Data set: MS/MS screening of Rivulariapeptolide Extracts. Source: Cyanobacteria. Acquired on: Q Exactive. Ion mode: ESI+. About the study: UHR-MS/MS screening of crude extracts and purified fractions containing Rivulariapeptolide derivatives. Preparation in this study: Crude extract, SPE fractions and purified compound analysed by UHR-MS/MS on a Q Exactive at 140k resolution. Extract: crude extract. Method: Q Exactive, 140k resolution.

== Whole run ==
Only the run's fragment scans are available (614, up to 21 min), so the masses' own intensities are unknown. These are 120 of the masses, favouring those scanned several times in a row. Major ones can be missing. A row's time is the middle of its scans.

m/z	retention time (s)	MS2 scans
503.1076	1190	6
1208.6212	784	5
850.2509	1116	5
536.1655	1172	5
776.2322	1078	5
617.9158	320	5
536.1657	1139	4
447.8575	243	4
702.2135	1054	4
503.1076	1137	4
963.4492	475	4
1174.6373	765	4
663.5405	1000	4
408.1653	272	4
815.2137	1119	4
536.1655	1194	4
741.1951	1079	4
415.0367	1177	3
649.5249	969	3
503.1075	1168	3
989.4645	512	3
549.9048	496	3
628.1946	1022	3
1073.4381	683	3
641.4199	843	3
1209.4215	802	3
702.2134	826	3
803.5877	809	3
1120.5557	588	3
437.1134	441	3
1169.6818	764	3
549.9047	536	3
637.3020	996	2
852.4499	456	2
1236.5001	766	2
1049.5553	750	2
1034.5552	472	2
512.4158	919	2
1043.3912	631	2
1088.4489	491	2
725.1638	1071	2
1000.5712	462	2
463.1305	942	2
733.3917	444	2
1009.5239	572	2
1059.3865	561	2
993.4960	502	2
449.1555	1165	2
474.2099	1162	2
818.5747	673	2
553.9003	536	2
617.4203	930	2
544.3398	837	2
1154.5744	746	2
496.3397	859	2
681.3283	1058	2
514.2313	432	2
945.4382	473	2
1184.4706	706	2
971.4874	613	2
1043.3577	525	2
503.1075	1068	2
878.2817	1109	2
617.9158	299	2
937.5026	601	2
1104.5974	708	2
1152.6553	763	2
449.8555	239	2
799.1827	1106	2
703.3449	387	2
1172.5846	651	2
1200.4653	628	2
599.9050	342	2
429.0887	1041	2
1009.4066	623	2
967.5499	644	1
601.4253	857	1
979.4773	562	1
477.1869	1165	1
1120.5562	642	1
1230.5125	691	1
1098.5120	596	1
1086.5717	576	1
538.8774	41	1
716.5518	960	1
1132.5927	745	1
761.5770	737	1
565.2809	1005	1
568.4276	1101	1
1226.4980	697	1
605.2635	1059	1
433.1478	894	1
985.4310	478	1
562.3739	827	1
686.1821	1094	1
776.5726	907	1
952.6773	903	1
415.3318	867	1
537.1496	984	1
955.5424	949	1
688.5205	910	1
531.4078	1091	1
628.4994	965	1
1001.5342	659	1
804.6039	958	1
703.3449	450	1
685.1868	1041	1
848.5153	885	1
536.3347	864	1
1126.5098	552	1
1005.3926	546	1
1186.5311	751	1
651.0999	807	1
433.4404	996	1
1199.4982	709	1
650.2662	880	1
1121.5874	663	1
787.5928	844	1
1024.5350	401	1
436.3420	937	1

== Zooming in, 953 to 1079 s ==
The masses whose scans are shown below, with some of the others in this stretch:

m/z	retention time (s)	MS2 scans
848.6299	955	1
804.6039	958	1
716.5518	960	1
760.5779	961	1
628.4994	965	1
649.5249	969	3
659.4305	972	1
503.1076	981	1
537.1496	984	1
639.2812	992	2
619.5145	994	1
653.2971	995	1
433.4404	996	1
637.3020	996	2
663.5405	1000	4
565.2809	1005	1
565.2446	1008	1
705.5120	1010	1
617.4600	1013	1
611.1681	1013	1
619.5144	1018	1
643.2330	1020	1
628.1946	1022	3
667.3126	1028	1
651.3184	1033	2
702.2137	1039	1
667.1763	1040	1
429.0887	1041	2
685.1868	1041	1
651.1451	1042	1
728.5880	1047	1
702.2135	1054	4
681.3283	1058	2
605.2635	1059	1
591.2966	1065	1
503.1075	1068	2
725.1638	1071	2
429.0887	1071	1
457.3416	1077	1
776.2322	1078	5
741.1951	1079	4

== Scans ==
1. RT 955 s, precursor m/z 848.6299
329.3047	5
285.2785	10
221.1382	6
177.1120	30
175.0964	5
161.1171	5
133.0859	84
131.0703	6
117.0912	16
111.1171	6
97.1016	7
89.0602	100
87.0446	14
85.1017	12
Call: Likely formula C42H86O15 ([M+NH4]+, ion C42H90NO15+). (p = 0.78).
Chance of each structure for C42H86O15 [M+NH4]+:
  0.47 CCCCCCCCCCCCCCOCCOCCOCCOCCOCCOCCOCCOCCOCCOCCOCCOCCOCCOCCO
  0.53 something else
Annotated peaks:
  85.1017 = C6H13+
  87.0446 = C4H7O2+
  89.0602 = C4H9O2+
  97.1016 = C7H13+
  111.1171 = C8H15+
  117.0912 = C6H13O2+
  131.0703 = C6H11O3+
  133.0859 = C6H13O3+
  161.1171 = C8H17O3+
  175.0964 = C8H15O4+
  177.1120 = C8H17O4+
  221.1382 = C10H21O5+
  285.2785 = C18H37O2+
  329.3047 = C20H41O3+

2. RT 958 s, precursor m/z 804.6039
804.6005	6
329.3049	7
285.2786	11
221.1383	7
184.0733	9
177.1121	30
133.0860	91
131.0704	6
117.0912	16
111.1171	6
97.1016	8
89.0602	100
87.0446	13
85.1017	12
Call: Likely formula C40H82O14 ([M+NH4]+, ion C40H86NO14+). (p = 0.93).
Chance of each structure for C40H82O14 [M+NH4]+:
  0.49 CCCCCCCCCCCCCCOCCOCCOCCOCCOCCOCCOCCOCCOCCOCCOCCOCCOCCO
  0.51 something else
Annotated peaks:
  85.1017 = C6H13+
  87.0446 = C4H7O2+
  89.0602 = C4H9O2+
  97.1016 = C7H13+
  111.1171 = C8H15+
  117.0912 = C6H13O2+
  131.0704 = C6H11O3+
  133.0860 = C6H13O3+
  177.1121 = C8H17O4+
  221.1383 = C10H21O5+
  285.2786 = C18H37O2+
  329.3049 = C20H41O3+
  804.6005 = C40H86NO14+ precursor

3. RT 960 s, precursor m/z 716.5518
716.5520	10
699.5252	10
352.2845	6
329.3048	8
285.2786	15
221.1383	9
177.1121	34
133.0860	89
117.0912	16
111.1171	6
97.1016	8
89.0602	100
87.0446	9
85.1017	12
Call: Tentatively CCCCCCCCCCCCCCOCCOCCOCCOCCOCCOCCOCCOCCOCCOCCOCCO or a related isomer (C36H74O12, [M+NH4]+). (p = 0.69).
Annotated peaks:
  85.1017 = C6H13+
  87.0446 = C4H7O2+
  89.0602 = C4H9O2+
  97.1016 = C7H13+
  111.1171 = C8H15+
  117.0912 = C6H13O2+
  133.0860 = C6H13O3+
  177.1121 = C8H17O4+
  221.1383 = C10H21O5+
  285.2786 = C18H37O2+
  329.3048 = C20H41O3+
  352.2845 = C21H38NO3+
  699.5252 = C36H75O12+
  716.5520 = C36H78NO12+ precursor

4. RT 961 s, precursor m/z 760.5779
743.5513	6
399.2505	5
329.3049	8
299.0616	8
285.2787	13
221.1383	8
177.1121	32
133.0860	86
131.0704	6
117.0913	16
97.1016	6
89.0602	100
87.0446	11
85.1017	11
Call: Likely formula C38H78O13 ([M+NH4]+, ion C38H82NO13+). (p = 0.96).
Annotated peaks:
  85.1017 = C6H13+
  87.0446 = C4H7O2+
  89.0602 = C4H9O2+
  97.1016 = C7H13+
  117.0913 = C6H13O2+
  131.0704 = C6H11O3+
  133.0860 = C6H13O3+
  177.1121 = C8H17O4+
  221.1383 = C10H21O5+
  285.2787 = C18H37O2+
  299.0616 = C9H15O11+
  329.3049 = C20H41O3+
  743.5513 = C38H79O13+

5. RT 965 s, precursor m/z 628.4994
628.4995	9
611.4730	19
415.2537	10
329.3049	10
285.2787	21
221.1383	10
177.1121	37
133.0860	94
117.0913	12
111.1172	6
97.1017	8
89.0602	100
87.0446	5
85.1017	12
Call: Tentatively CCCCCCCCCCCCCCOCCOCCOCCOCCOCCOCCOCCOCCOCCO or a related isomer (C32H66O10, [M+NH4]+). (p = 0.68).
Annotated peaks:
  85.1017 = C6H13+
  87.0446 = C4H7O2+
  89.0602 = C4H9O2+
  97.1017 = C7H13+
  111.1172 = C8H15+
  117.0913 = C6H13O2+
  133.0860 = C6H13O3+
  177.1121 = C8H17O4+
  221.1383 = C10H21O5+
  285.2787 = C18H37O2+
  329.3049 = C20H41O3+
  415.2537 = C18H39O10+
  611.4730 = C32H67O10+
  628.4995 = C32H70NO10+ precursor

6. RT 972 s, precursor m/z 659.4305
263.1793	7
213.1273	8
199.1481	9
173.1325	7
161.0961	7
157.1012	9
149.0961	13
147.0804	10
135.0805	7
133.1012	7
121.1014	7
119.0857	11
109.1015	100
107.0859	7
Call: Putatively Fucoxanthin (C42H58O6, [M+H]+): CC(=O)OC1CC(C)(C)C(=C=CC(C)=CC=CC(C)=CC=CC=C(C)C=CC=C(C)C(=O)CC23OC2(C)CC(O)CC3(C)C)C(C)(O)C1.
Annotated peaks:
  107.0859 = C8H11+
  109.1015 = C8H13+
  119.0857 = C9H11+
  121.1014 = C9H13+
  133.1012 = C10H13+
  135.0805 = C9H11O+
  147.0804 = C10H11O+
  149.0961 = C10H13O+
  157.1012 = C12H13+
  161.0961 = C11H13O+
  173.1325 = C13H17+
  199.1481 = C15H19+
  213.1273 = C15H17O+
  263.1793 = C20H23+

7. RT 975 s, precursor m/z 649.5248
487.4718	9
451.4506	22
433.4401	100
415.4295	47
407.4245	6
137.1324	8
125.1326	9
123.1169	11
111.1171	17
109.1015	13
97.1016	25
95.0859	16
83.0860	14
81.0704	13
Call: The ion is C36H73O9+. Some main peaks are unassigned, so the spectrum may be mixed.

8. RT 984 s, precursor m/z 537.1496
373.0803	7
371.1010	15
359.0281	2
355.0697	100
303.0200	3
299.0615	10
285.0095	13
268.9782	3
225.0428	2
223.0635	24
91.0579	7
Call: Reads as siloxane background ion. (p = 0.95)

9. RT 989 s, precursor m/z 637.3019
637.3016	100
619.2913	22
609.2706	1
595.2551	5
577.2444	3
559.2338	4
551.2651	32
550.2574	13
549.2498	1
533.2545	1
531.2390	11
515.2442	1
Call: Likely formula C37H40N4O6 ([M+H]+, ion C37H41N4O6+). (p = 0.88). Likely class: Tetrapyrroles and derivatives.
Annotated peaks:
  531.2390 = C33H31N4O3+
  550.2574 = C33H34N4O4+•
  551.2651 = C33H35N4O4+
  559.2338 = C34H31N4O4+
  577.2444 = C34H33N4O5+
  595.2551 = C34H35N4O6+
  619.2913 = C37H39N4O5+
  637.3016 = C37H41N4O6+ precursor

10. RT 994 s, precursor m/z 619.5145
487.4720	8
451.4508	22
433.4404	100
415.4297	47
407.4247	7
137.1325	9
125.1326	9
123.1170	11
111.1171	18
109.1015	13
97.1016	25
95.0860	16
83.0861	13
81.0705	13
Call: Likely formula C35H70O8 ([M+H]+, ion C35H71O8+). Some main peaks are unassigned, so the spectrum may be mixed.

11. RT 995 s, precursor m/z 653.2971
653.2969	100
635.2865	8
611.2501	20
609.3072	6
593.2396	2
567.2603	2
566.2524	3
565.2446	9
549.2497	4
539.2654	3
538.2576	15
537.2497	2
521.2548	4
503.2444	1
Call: Likely formula C37H40N4O7 ([M+H]+, ion C37H41N4O7+). (p = 0.81).
Annotated peaks:
  521.2548 = C32H33N4O3+
  537.2497 = C32H33N4O4+
  539.2654 = C32H35N4O4+
  549.2497 = C33H33N4O4+
  565.2446 = C33H33N4O5+
  567.2603 = C33H35N4O5+
  593.2396 = C34H33N4O6+
  609.3072 = C36H41N4O5+
  611.2501 = C34H35N4O7+
  635.2865 = C37H39N4O6+
  653.2969 = C37H41N4O7+ precursor

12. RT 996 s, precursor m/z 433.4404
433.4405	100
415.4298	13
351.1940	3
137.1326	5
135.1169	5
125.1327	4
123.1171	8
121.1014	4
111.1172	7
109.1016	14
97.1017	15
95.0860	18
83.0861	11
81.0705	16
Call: The ion is C30H57O+. (p = 0.98).
Annotated peaks:
  81.0705 = C6H9+
  83.0861 = C6H11+
  95.0860 = C7H11+
  97.1017 = C7H13+
  109.1016 = C8H13+
  111.1172 = C8H15+
  121.1014 = C9H13+
  123.1171 = C9H15+
  125.1327 = C9H17+
  135.1169 = C10H15+
  137.1326 = C10H17+
  415.4298 = C30H55+
  433.4405 = C30H57O+ precursor

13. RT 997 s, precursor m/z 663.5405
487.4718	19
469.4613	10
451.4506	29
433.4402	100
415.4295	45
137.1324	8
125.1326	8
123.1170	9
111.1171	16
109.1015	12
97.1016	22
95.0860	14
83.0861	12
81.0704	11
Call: Likely formula C37H74O9 ([M+H]+, ion C37H75O9+). Some main peaks are unassigned, so the spectrum may be mixed.

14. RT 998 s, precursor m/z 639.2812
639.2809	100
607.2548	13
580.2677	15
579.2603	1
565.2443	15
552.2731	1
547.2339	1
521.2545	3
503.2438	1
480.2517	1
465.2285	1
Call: Tentative composition C36H39N4O7+. (p = 0.61).
Annotated peaks:
  547.2339 = C33H31N4O4+
  565.2443 = C33H33N4O5+
  579.2603 = C34H35N4O5+
  580.2677 = C34H36N4O5+•
  607.2548 = C35H35N4O6+
  639.2809 = C36H39N4O7+ precursor

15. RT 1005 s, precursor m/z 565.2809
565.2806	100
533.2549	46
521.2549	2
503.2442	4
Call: Tentative composition C34H37N4O4+. (p = 0.61).
Chance of each structure for C34H36N4O4 [M+H]+:
  0.16 C=Cc1c2[nH]c(c1C)C=C1NC(=C3c4[nH]c(c(C)c4C(=O)C3C(=O)OC)C=c3[nH]c(c(C=O)c3CC)=C2)C(CC)C1C
  0.04 C=Cc1c2[nH]c(c1C)C=C1NC(=C3c4[nH]c(c(C)c4C(=O)C3C(=O)OC)C=c3[nH]c(c(C)c3C)=C2)C(CCC=O)C1C
  0.04 C=CC1=C(C)c2cc3[nH]c(cc4[nH]c(cc5nc(cc1n2)C(C)=C5CC)c(C)c4C(=O)OC)c(CCC(=O)OC)c3C
  0.76 something else
Annotated peaks:
  503.2442 = C32H31N4O2+
  521.2549 = C32H33N4O3+
  533.2549 = C33H33N4O3+
  565.2806 = C34H37N4O4+ precursor

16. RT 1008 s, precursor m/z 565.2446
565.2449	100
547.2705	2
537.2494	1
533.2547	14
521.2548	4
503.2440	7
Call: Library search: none. Tentative formulas, best first: C33H33N4O5+, score 0.22; C32H37O9+, score 0.11. Precursor loses CO2 to 521.2548.

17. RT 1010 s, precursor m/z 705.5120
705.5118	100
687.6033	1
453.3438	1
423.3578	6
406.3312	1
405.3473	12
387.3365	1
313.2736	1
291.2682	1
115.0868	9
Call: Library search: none. Tentative formulas, best first: C34H69N6O9+, score 0.14. By mass alone: 115.0868 C5H11N2O+.

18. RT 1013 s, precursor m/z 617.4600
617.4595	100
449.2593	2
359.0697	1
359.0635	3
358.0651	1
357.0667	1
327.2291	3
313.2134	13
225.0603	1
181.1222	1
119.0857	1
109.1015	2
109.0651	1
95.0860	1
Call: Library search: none. No confident formula. By mass alone: 119.0857 C9H11+, 109.1015 C8H13+, 109.0651 C7H9O+, 95.0860 C7H11+.

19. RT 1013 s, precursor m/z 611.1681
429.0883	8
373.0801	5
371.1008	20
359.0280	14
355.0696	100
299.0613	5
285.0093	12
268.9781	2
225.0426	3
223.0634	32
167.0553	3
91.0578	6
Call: Reads as siloxane background ion. (p = 0.95)

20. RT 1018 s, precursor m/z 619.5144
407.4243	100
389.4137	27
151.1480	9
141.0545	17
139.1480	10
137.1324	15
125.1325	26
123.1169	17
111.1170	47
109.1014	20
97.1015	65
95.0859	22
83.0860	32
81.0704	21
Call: Likely formula C35H70O8 ([M+H]+, ion C35H71O8+). (p = 0.93).
Annotated peaks:
  81.0704 = C6H9+
  83.0860 = C6H11+
  95.0859 = C7H11+
  97.1015 = C7H13+
  109.1014 = C8H13+
  111.1170 = C8H15+
  123.1169 = C9H15+
  125.1325 = C9H17+
  137.1324 = C10H17+
  139.1480 = C10H19+
  141.0545 = C7H9O3+
  151.1480 = C11H19+
  407.4243 = C28H55O+

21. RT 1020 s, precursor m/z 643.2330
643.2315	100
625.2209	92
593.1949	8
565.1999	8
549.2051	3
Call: Ion C40H35O8+; neutral C40H34O8, RDBE 24; structure open.
Annotated peaks:
  565.1999 = C38H29O5+
  593.1949 = C39H29O6+
  625.2209 = C40H33O7+
  643.2315 = C40H35O8+ precursor

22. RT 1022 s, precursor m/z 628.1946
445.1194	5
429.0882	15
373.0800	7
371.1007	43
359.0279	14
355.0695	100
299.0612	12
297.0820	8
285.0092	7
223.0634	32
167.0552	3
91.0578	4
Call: Reads as siloxane background ion. (p = 0.95)

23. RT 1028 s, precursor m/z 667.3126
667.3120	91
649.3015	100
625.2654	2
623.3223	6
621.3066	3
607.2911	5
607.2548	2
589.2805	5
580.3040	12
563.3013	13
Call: Tentative composition C38H43N4O7+. (p = 0.62).
Chance of each structure for C38H42N4O7 [M+H]+:
  0.10 C=Cc1c(C)c2cc3nc(c4c5nc(cc6[nH]c(cc1[nH]2)c(C)c6CC)C(C)=C5C(=O)OC4(O)C(=O)OCC)C(CCC(=O)OCC)C3C
  0.03 CCCC(O)CC(O)CC(=O)CCc1cc2c(cc1O)OC#CCC1C#CC(O)c3ccc(C(N)N)cc3Cc3c[nH]c4cn(cc34)C1O2
  0.87 something else
Annotated peaks:
  580.3040 = C35H40N4O4+•
  589.2805 = C36H37N4O4+
  607.2911 = C36H39N4O5+
  623.3223 = C37H43N4O5+
  649.3015 = C38H41N4O6+
  667.3120 = C38H43N4O7+ precursor

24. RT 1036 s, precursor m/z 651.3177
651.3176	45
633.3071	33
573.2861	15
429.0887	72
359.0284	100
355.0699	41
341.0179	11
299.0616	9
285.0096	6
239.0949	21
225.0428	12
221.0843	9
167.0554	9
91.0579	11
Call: Reads as siloxane background ion. (p = 0.95)

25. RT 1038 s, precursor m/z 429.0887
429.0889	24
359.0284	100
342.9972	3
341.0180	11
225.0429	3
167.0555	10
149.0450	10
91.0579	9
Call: Reads as siloxane background ion. (p = 0.95)

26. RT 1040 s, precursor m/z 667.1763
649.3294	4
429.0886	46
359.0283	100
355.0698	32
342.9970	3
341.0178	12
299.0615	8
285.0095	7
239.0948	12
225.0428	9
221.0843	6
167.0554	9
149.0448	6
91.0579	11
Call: Reads as siloxane background ion. (p = 0.95)

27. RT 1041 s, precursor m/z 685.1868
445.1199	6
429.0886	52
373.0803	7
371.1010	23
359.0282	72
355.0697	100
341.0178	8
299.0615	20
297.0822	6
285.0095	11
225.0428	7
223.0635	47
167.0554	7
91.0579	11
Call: Reads as siloxane background ion. (p = 0.95)

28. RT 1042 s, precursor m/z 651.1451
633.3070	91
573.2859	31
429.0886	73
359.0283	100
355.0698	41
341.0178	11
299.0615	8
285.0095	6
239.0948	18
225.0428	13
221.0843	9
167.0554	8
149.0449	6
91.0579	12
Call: Reads as siloxane background ion. (p = 0.95)

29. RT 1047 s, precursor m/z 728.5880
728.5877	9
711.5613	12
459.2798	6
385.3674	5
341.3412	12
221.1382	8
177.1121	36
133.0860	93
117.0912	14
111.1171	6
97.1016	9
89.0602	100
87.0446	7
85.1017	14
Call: Tentatively CCCCCCCCCCCCCCCCCCOCCOCCOCCOCCOCCOCCOCCOCCOCCOCCO or a related isomer (C38H78O11, [M+NH4]+). (p = 0.53). Likely class: Organooxygen compounds.
Annotated peaks:
  85.1017 = C6H13+
  87.0446 = C4H7O2+
  97.1016 = C7H13+
  111.1171 = C8H15+
  117.0912 = C6H13O2+
  341.3412 = C22H45O2+
  385.3674 = C24H49O3+
  459.2798 = C20H43O11+
  711.5613 = C38H79O11+
  728.5877 = C38H82NO11+ precursor

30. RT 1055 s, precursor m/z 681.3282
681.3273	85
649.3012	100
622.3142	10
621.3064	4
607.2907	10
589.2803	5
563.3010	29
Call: Likely formula C39H44N4O7 ([M+H]+, ion C39H45N4O7+). (p = 0.81).
Chance of each structure for C39H44N4O7 [M+H]+:
  0.11 C=Cc1c(C)c2cc3nc(c4c5nc(cc6[nH]c(cc1[nH]2)c(C)c6CC)C(C)=C5C(=O)OC4(OC)C(=O)OC)C(CCC(=O)OCCC)C3C (in silico)
  0.89 something else
Annotated peaks:
  589.2803 = C36H37N4O4+
  607.2907 = C36H39N4O5+
  622.3142 = C37H42N4O5+•
  649.3012 = C38H41N4O6+
  681.3273 = C39H45N4O7+ precursor

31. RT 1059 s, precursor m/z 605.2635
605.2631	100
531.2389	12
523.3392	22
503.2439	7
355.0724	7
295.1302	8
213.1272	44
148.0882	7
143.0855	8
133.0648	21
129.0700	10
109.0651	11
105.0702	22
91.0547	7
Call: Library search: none. No confident formula. By mass alone: 143.0855 C11H11+, 129.0700 C10H9+, 109.0651 C7H9O+, 105.0702 C8H9+, 91.0547 C7H7+.

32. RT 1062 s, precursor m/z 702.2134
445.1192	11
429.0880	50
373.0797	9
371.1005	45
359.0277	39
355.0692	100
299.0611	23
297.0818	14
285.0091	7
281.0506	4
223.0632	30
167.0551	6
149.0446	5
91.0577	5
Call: Reads as siloxane background ion. (p = 0.95)

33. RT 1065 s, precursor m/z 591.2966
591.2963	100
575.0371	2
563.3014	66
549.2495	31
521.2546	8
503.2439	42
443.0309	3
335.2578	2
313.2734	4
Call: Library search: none. Tentative formulas, best first: C35H43O8+, score 0.18; C36H39N4O4+, score 0.16. Precursor loses CO to 563.3014, C3H6 to 549.2495.

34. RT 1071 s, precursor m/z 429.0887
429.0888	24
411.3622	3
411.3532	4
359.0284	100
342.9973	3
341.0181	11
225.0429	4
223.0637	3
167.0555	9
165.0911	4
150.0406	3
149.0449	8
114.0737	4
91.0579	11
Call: Reads as siloxane background ion. (p = 0.95)

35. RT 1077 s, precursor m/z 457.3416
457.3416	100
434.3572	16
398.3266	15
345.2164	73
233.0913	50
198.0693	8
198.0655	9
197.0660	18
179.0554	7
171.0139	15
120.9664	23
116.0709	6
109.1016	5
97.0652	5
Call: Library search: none. No confident formula. By mass alone: 116.0709 C5H10NO2+, 109.1016 C8H13+, 97.0652 C6H9O+.

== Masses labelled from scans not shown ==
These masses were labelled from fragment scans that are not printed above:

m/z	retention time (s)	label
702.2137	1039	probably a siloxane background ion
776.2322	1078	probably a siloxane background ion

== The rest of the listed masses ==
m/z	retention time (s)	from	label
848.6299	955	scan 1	probably C42H86O15 [M+NH4]+
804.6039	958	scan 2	probably C40H82O14 [M+NH4]+
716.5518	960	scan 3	tentatively CCCCCCCCCCCCCCOCCOCCOCCOCCOCCOCCOCCOCCOCCOCCOCCO or an isomer, C36H74O12 [M+NH4]+, usually a lab contaminant
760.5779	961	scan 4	probably C38H78O13 [M+NH4]+
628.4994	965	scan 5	tentatively CCCCCCCCCCCCCCOCCOCCOCCOCCOCCOCCOCCOCCOCCO or an isomer, C32H66O10 [M+NH4]+, usually a lab contaminant
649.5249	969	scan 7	probably C36H73O9+ (the spectrum may be mixed)
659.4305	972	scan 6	putatively Fucoxanthin, C42H58O6 [M+H]+
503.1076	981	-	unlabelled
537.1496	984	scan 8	probably a siloxane background ion
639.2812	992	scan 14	tentatively C36H39N4O7+
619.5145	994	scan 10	probably C35H70O8 [M+H]+ (the spectrum may be mixed)
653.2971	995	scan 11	probably C37H40N4O7 [M+H]+
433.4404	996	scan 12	C30H57O+
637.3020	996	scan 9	probably C37H40N4O6 [M+H]+
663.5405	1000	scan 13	probably C37H74O9 [M+H]+ (the spectrum may be mixed)
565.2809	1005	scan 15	tentatively C34H37N4O4+
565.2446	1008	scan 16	unlabelled
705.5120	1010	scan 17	unlabelled
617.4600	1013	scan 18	unlabelled
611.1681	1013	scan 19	probably a siloxane background ion
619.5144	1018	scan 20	probably C35H70O8 [M+H]+
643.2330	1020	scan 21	C40H35O8+
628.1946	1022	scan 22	probably a siloxane background ion
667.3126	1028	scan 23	tentatively C38H43N4O7+
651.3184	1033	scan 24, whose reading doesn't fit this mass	unlabelled
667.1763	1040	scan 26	probably a siloxane background ion
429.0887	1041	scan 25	probably a siloxane background ion
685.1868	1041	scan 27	probably a siloxane background ion
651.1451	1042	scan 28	probably a siloxane background ion
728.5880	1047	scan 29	tentatively CCCCCCCCCCCCCCCCCCOCCOCCOCCOCCOCCOCCOCCOCCOCCOCCO or an isomer, C38H78O11 [M+NH4]+, usually a lab contaminant
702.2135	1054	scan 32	probably a siloxane background ion
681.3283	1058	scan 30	probably C39H44N4O7 [M+H]+
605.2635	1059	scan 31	unlabelled
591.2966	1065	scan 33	unlabelled
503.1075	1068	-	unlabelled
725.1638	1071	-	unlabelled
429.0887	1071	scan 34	probably a siloxane background ion
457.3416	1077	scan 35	unlabelled
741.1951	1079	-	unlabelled